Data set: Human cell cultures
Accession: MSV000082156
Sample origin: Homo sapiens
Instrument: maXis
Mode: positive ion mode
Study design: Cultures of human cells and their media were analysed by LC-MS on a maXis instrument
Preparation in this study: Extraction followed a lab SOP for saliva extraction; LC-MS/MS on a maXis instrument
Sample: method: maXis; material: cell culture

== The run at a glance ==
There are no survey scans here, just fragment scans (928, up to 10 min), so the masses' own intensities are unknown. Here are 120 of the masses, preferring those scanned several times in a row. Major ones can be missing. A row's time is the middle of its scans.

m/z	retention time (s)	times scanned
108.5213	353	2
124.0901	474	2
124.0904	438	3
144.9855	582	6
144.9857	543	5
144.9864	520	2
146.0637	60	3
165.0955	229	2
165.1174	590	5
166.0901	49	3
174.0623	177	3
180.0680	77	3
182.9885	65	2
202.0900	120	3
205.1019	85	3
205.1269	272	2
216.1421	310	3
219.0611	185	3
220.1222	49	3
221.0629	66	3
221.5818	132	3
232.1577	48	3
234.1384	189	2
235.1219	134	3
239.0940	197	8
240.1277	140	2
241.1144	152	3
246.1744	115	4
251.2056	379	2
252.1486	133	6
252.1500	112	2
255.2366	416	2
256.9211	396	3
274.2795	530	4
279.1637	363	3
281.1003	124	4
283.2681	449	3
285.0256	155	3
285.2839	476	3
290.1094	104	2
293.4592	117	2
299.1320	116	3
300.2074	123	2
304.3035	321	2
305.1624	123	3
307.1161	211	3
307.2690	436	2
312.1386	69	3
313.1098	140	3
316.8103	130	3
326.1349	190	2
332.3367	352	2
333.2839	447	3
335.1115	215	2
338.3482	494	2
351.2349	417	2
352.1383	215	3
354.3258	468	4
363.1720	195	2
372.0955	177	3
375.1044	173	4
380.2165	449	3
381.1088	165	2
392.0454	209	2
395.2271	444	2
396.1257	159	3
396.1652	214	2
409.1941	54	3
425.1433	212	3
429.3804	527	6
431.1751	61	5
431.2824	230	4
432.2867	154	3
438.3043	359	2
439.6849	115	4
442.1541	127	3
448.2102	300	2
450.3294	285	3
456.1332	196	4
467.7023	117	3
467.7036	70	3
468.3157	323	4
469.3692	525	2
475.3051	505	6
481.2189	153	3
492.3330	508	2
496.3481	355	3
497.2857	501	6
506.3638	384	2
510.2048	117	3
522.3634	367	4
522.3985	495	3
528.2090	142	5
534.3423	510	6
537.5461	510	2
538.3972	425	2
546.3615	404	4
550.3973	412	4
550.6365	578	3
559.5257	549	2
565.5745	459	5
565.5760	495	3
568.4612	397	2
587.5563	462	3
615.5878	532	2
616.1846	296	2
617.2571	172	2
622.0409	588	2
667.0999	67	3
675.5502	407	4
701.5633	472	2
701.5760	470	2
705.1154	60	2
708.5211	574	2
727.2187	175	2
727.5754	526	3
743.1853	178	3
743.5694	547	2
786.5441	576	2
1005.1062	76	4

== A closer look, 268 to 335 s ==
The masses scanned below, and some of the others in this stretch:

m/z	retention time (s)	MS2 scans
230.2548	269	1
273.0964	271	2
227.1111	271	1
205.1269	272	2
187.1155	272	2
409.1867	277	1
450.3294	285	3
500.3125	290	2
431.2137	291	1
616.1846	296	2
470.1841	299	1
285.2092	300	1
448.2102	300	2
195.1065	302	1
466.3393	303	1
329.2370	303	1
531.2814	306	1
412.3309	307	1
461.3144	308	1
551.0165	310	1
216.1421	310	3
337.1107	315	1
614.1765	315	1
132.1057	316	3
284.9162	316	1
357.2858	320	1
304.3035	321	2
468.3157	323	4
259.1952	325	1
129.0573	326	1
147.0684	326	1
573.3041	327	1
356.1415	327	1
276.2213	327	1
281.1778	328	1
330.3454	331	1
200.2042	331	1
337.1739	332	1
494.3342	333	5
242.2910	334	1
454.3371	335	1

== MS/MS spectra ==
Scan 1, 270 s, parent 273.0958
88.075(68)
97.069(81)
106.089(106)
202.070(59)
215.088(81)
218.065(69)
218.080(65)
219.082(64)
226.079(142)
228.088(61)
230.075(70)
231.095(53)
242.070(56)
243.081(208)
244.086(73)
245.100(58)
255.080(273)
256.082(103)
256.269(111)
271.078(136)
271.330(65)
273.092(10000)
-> Mass differences fit CO to 245.100. Low-mass fragments fit 88.075 C4H10NO+. Formula: undetermined. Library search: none.

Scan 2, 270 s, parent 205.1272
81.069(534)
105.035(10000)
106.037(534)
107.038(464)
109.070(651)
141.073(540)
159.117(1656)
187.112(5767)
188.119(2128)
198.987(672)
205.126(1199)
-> Ion C10H21O2S+, likely [M+H]+ of C10H20O2S; structure open.

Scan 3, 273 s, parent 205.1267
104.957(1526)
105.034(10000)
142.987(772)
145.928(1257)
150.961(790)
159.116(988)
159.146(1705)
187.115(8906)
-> Ion C10H21O2S+, likely [M+H]+ of C10H20O2S; structure open.

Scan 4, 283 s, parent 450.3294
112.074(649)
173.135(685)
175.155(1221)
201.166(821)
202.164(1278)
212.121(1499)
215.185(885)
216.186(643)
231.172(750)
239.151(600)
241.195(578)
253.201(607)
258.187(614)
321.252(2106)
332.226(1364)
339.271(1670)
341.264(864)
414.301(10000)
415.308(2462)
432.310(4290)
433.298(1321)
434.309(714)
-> Glycoursodeoxycholic acid, CC(CCC(=O)NCC(=O)O)C1CCC2C3C(O)CC4CC(O)CCC4(C)C3CCC12C or a close isomer (C26H43NO5, [M+H]+). Confidence 0.93. Likely class: Steroids and steroid derivatives. This scan alone may not settle the call.
Peaks:
m/z 433.298 C26H41O5+ (NH3 lost)
m/z 432.310 C26H42NO4+ (H2O lost)
m/z 414.301 C26H40NO3+ (2 H2O lost)
m/z 339.271 C24H35O+
m/z 332.226 C20H30NO3+ (C6H14O2 lost)
m/z 258.187 C17H24NO+ (C9H20O4 lost)
m/z 241.195 C18H25+
m/z 201.166 C15H21+
m/z 173.135 C13H17+

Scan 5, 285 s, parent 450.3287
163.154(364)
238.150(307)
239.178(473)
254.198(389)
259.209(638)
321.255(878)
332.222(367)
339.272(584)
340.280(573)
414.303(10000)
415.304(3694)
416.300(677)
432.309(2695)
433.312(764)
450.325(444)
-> Glycoursodeoxycholic acid, CC(CCC(=O)NCC(=O)O)C1CCC2C3C(O)CC4CC(O)CCC4(C)C3CCC12C or a close isomer (C26H43NO5, [M+H]+). Confidence 0.96. Likely class: Steroids and steroid derivatives.
Peaks:
m/z 450.325 C26H44NO5+ (precursor)
m/z 432.309 C26H42NO4+ (H2O lost)
m/z 414.303 C26H40NO3+ (2 H2O lost)
m/z 339.272 C24H35O+
m/z 259.209 C18H27O+ (C8H17NO4 lost)
m/z 239.178 C18H23+

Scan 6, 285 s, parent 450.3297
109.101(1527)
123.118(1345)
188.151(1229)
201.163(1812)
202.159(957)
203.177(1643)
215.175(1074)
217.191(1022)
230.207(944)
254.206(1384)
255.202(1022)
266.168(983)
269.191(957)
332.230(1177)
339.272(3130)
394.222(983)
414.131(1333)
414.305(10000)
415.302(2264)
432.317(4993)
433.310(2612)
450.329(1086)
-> Ion C26H44NO5+, likely [M+H]+ of C26H43NO5; structure open. This scan alone may not settle the call. Confidence 0.87.
Possible structures for C26H43NO5 [M+H]+ (probability):
glycodeoxycholic acid, CC(CCC(=O)NCC(=O)O)C1CCC2C3CCC4CC(O)CCC4(C)C3CC(O)C12C 0.23
not listed 0.77
Peaks:
m/z 432.317 C26H42NO4+ (H2O lost)
m/z 414.305 C26H40NO3+ (2 H2O lost)
m/z 339.272 C24H35O+
m/z 202.159 C14H20N+
m/z 201.163 C15H21+
m/z 123.118 C9H15+
m/z 109.101 C8H13+

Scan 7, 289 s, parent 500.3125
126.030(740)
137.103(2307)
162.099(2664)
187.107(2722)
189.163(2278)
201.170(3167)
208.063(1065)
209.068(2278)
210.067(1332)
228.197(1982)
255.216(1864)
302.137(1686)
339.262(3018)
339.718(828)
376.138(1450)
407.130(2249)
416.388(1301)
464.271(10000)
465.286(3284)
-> The ion is C26H46NO6S+. This scan alone may not settle the call. Some main peaks are unassigned, so the spectrum may be mixed.

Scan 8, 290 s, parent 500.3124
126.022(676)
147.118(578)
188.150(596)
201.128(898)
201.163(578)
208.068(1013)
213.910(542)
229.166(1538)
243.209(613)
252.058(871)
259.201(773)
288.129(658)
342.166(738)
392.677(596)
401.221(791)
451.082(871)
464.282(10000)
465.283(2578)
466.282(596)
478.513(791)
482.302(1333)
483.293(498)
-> Ion C26H46NO6S+, likely [M+H]+ of C26H45NO6S; structure open. Confidence 0.76. Likely class: Steroids and steroid derivatives.
Possible structures for C26H45NO6S [M+H]+ (probability):
Taurodeoxycholic acid, CC(CCC(=O)NCCS(=O)(=O)O)C1CCC2C3CCC4CC(O)CCC4(C)C3CC(O)C12C 0.11
CC(CCC(=O)NCCS(=O)(=O)O)C1CCC2C3C(O)CC4C(O)CCCC4(C)C3CCC12C 0.06
CC(CCC(=O)NCCS(=O)(=O)O)C1CCC2C1C(C)CC1C2C(O)CC2CC(O)CCC21C 0.04
not listed 0.79
Peaks:
m/z 464.282 C26H42NO4S+ (2 H2O lost)
m/z 288.129 C13H22NO4S+
m/z 201.163 C15H21+
m/z 201.128 C14H17O+
m/z 147.118 C11H15+
m/z 126.022 C2H8NO3S+

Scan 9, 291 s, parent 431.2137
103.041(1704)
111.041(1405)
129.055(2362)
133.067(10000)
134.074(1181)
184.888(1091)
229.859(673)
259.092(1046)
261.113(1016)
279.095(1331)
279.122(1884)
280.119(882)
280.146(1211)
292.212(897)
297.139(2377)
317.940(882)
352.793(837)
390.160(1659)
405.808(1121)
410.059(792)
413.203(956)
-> Ion C24H31O7+, likely [M+H]+ of C24H30O7; structure open. This scan alone may not settle the call. Confidence 0.84.
Peaks:
m/z 279.122 C15H19O5+ (C9H12O2 lost)
m/z 261.113 C15H17O4+ (C9H14O3 lost)
m/z 133.067 C9H9O+
m/z 129.055 C6H9O3+
m/z 103.041 C4H7O3+

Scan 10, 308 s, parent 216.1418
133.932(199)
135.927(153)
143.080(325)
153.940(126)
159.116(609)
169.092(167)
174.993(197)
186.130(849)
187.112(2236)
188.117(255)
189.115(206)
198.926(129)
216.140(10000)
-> Ion C14H18NO+, likely [M+H]+ of C14H17NO; structure open. This scan alone may not settle the call. Confidence 0.82.
Peaks:
m/z 216.140 C14H18NO+ (precursor)
m/z 187.112 C13H15O+ (CH3N lost)
m/z 186.130 C13H16N+ (CH2O lost)
m/z 159.116 C12H15+ (C2H3NO lost)

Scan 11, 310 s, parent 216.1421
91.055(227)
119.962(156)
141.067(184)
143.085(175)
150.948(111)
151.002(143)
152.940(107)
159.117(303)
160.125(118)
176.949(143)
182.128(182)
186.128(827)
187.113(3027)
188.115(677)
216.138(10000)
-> Ion C14H18NO+, likely [M+H]+ of C14H17NO; structure open. Confidence 0.84.
Peaks:
m/z 216.138 C14H18NO+ (precursor)
m/z 187.113 C13H15O+ (CH3N lost)
m/z 186.128 C13H16N+ (CH2O lost)
m/z 159.117 C12H15+ (C2H3NO lost)
m/z 143.085 C11H11+ (C3H7NO lost)
m/z 91.055 C7H7+ (C7H11NO lost)

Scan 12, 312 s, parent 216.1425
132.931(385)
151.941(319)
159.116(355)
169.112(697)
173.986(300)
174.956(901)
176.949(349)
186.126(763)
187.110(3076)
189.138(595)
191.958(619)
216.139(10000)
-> The ion is C14H18NO+. This scan alone may not settle the call.

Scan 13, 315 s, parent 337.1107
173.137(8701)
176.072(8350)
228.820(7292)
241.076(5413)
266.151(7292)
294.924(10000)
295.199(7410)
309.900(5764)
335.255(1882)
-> Best ion formula, uncertain: C18H18NaO5+. Another ion of the same compound would help confirm this.

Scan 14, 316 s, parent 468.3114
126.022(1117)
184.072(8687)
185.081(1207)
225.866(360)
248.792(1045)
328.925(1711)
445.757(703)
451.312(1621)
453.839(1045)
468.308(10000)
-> Best ion formula, uncertain: C22H47NO7P+. Confidence 0.82. Likely class: Glycerophospholipids.
Peaks:
m/z 468.308 C22H47NO7P+ (precursor)
m/z 185.081 C9H13O4+
m/z 184.072 C5H15NO4P+

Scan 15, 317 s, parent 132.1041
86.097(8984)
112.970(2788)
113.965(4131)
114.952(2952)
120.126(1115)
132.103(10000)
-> Best ion formula, uncertain: C6H14NO2+.

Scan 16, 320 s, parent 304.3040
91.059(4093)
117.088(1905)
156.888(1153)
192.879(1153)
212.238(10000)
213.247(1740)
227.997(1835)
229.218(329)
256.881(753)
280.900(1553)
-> The ion is C21H38N+. Confidence 0.99. Likely class: Benzene and substituted derivatives.
Peaks:
m/z 212.238 C14H30N+ (C7H8 lost)

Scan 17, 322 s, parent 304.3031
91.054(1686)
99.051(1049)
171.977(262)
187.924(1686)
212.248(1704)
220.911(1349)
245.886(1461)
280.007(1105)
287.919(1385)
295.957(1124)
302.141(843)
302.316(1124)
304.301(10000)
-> The ion is C21H38N+. This scan alone may not settle the call.

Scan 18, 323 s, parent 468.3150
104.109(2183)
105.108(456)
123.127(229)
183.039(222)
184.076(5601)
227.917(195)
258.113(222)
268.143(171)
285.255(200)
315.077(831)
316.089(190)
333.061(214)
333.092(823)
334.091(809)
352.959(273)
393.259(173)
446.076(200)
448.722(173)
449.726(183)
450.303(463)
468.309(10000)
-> Best ion formula, uncertain: C22H47NO7P+. Confidence 0.89. Likely class: Glycerophospholipids.
Peaks:
m/z 468.309 C22H47NO7P+ (precursor)
m/z 450.303 C22H45NO6P+ (H2O lost)
m/z 104.109 C5H14NO+

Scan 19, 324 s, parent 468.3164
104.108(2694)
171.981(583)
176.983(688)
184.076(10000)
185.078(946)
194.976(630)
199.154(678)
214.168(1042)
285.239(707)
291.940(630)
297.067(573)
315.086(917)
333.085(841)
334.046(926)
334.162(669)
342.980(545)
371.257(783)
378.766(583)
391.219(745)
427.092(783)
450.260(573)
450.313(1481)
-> Best ion formula, uncertain: C22H47NO7P+. Confidence 0.88. Likely class: Glycerophospholipids. This scan alone may not settle the call.
Peaks:
m/z 371.257 C17H40O6P+ (C5H7NO lost)
m/z 104.108 C5H14NO+

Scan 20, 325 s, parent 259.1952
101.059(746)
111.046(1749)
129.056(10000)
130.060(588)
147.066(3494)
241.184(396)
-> Ion C14H27O4+, likely [M+H]+ of C14H26O4; structure open. This scan alone may not settle the call. Confidence 0.71.
Peaks:
m/z 147.066 C6H11O4+ (C8H16 lost)
m/z 129.056 C6H9O3+ (C8H18O lost)
m/z 111.046 C6H7O2+
m/z 101.059 C5H9O2+ (C9H18O2 lost)

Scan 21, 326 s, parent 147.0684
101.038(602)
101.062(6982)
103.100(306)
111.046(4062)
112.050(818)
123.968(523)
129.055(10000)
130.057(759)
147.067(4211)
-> Mass differences fit CH2O2 to 101.062. Low-mass fragments fit 101.062 C5H9O2+. Formula: undetermined. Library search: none.

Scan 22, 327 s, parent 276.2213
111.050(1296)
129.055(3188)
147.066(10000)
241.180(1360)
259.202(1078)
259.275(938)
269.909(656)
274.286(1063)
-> Appears at about the same time as scan 20, and together they fit one molecule, C14H26O4, as [M+H]+ there and [M+NH4]+ here. [M+NH4]+ of C14H26O4; a weak lead is Mono(2-ethylhexyl) adipate, CCCCC(CC)COC(=O)CCCCC(=O)O or something close to it. Confidence 0.62.
Possible structures for C14H26O4 [M+NH4]+ (probability):
Mono(2-ethylhexyl) adipate, CCCCC(CC)COC(=O)CCCCC(=O)O 0.25
not listed 0.75
Peaks:
m/z 241.180 C14H25O3+ (H2O + NH3 lost)
m/z 147.066 C6H11O4+ (C8H19N lost)
m/z 129.055 C6H9O3+

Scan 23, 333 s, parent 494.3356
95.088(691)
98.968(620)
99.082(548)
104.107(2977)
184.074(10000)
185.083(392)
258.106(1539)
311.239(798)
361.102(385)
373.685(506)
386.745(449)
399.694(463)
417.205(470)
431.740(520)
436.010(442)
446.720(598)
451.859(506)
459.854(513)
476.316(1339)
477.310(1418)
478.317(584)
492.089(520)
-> Mass differences fit NH3 to 477.310. Low-mass fragments fit 104.107 C5H14NO+. Often a marker: 104.107 (choline); isomers are possible. Candidate ion formulas, none certain: C28H48NO4S+ 0.21; C30H44N3O3+ 0.19. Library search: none.

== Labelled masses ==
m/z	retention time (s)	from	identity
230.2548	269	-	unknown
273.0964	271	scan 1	unknown
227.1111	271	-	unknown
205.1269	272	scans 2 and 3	probably C10H20O2S [M+H]+
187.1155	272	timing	probably [M+H-H2O]+ of the molecule that gives 205.1269 (C10H20O2S)
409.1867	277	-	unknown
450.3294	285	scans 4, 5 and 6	likely Glycoursodeoxycholic acid or an isomer, C26H43NO5 [M+H]+
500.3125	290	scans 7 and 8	probably C26H45NO6S [M+H]+
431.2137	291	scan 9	probably C24H30O7 [M+H]+
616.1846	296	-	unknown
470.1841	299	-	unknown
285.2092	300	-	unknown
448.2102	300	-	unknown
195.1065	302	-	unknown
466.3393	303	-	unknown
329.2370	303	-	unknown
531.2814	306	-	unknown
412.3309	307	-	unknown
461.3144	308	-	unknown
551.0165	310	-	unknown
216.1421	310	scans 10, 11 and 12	probably C14H17NO [M+H]+
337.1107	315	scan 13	tentatively C18H18NaO5+
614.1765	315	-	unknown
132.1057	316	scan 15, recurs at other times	tentatively C6H14NO2+ (perhaps background, or a peak's tail)
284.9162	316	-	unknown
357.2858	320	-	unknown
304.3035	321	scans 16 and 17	C21H38N+
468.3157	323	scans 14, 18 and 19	tentatively C22H47NO7P+
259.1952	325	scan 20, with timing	probably [M+H]+ of the molecule that gives 276.2213 (tentatively Mono(2-ethylhexyl) adipate or an isomer), usually a lab contaminant
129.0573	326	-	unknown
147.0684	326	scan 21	unknown
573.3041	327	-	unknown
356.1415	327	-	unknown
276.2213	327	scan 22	tentatively Mono(2-ethylhexyl) adipate or an isomer, C14H26O4 [M+NH4]+, usually a lab contaminant
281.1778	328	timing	probably [M+Na]+ of the molecule that gives 276.2213 (tentatively Mono(2-ethylhexyl) adipate or an isomer), usually a lab contaminant
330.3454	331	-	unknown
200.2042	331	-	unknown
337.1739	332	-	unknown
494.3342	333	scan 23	unknown
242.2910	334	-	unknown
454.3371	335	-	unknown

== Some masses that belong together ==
- At 272 s, 2 masses probably come from one molecule, C10H20O2S: 205.1269 [M+H]+ and 187.1155 [M+H-H2O]+.
- At 327 s, 3 masses probably come from one molecule, tentatively Mono(2-ethylhexyl) adipate or an isomer (C14H26O4), usually a lab contaminant: 276.2213 [M+NH4]+, 259.1952 [M+H]+ and 281.1778 [M+Na]+.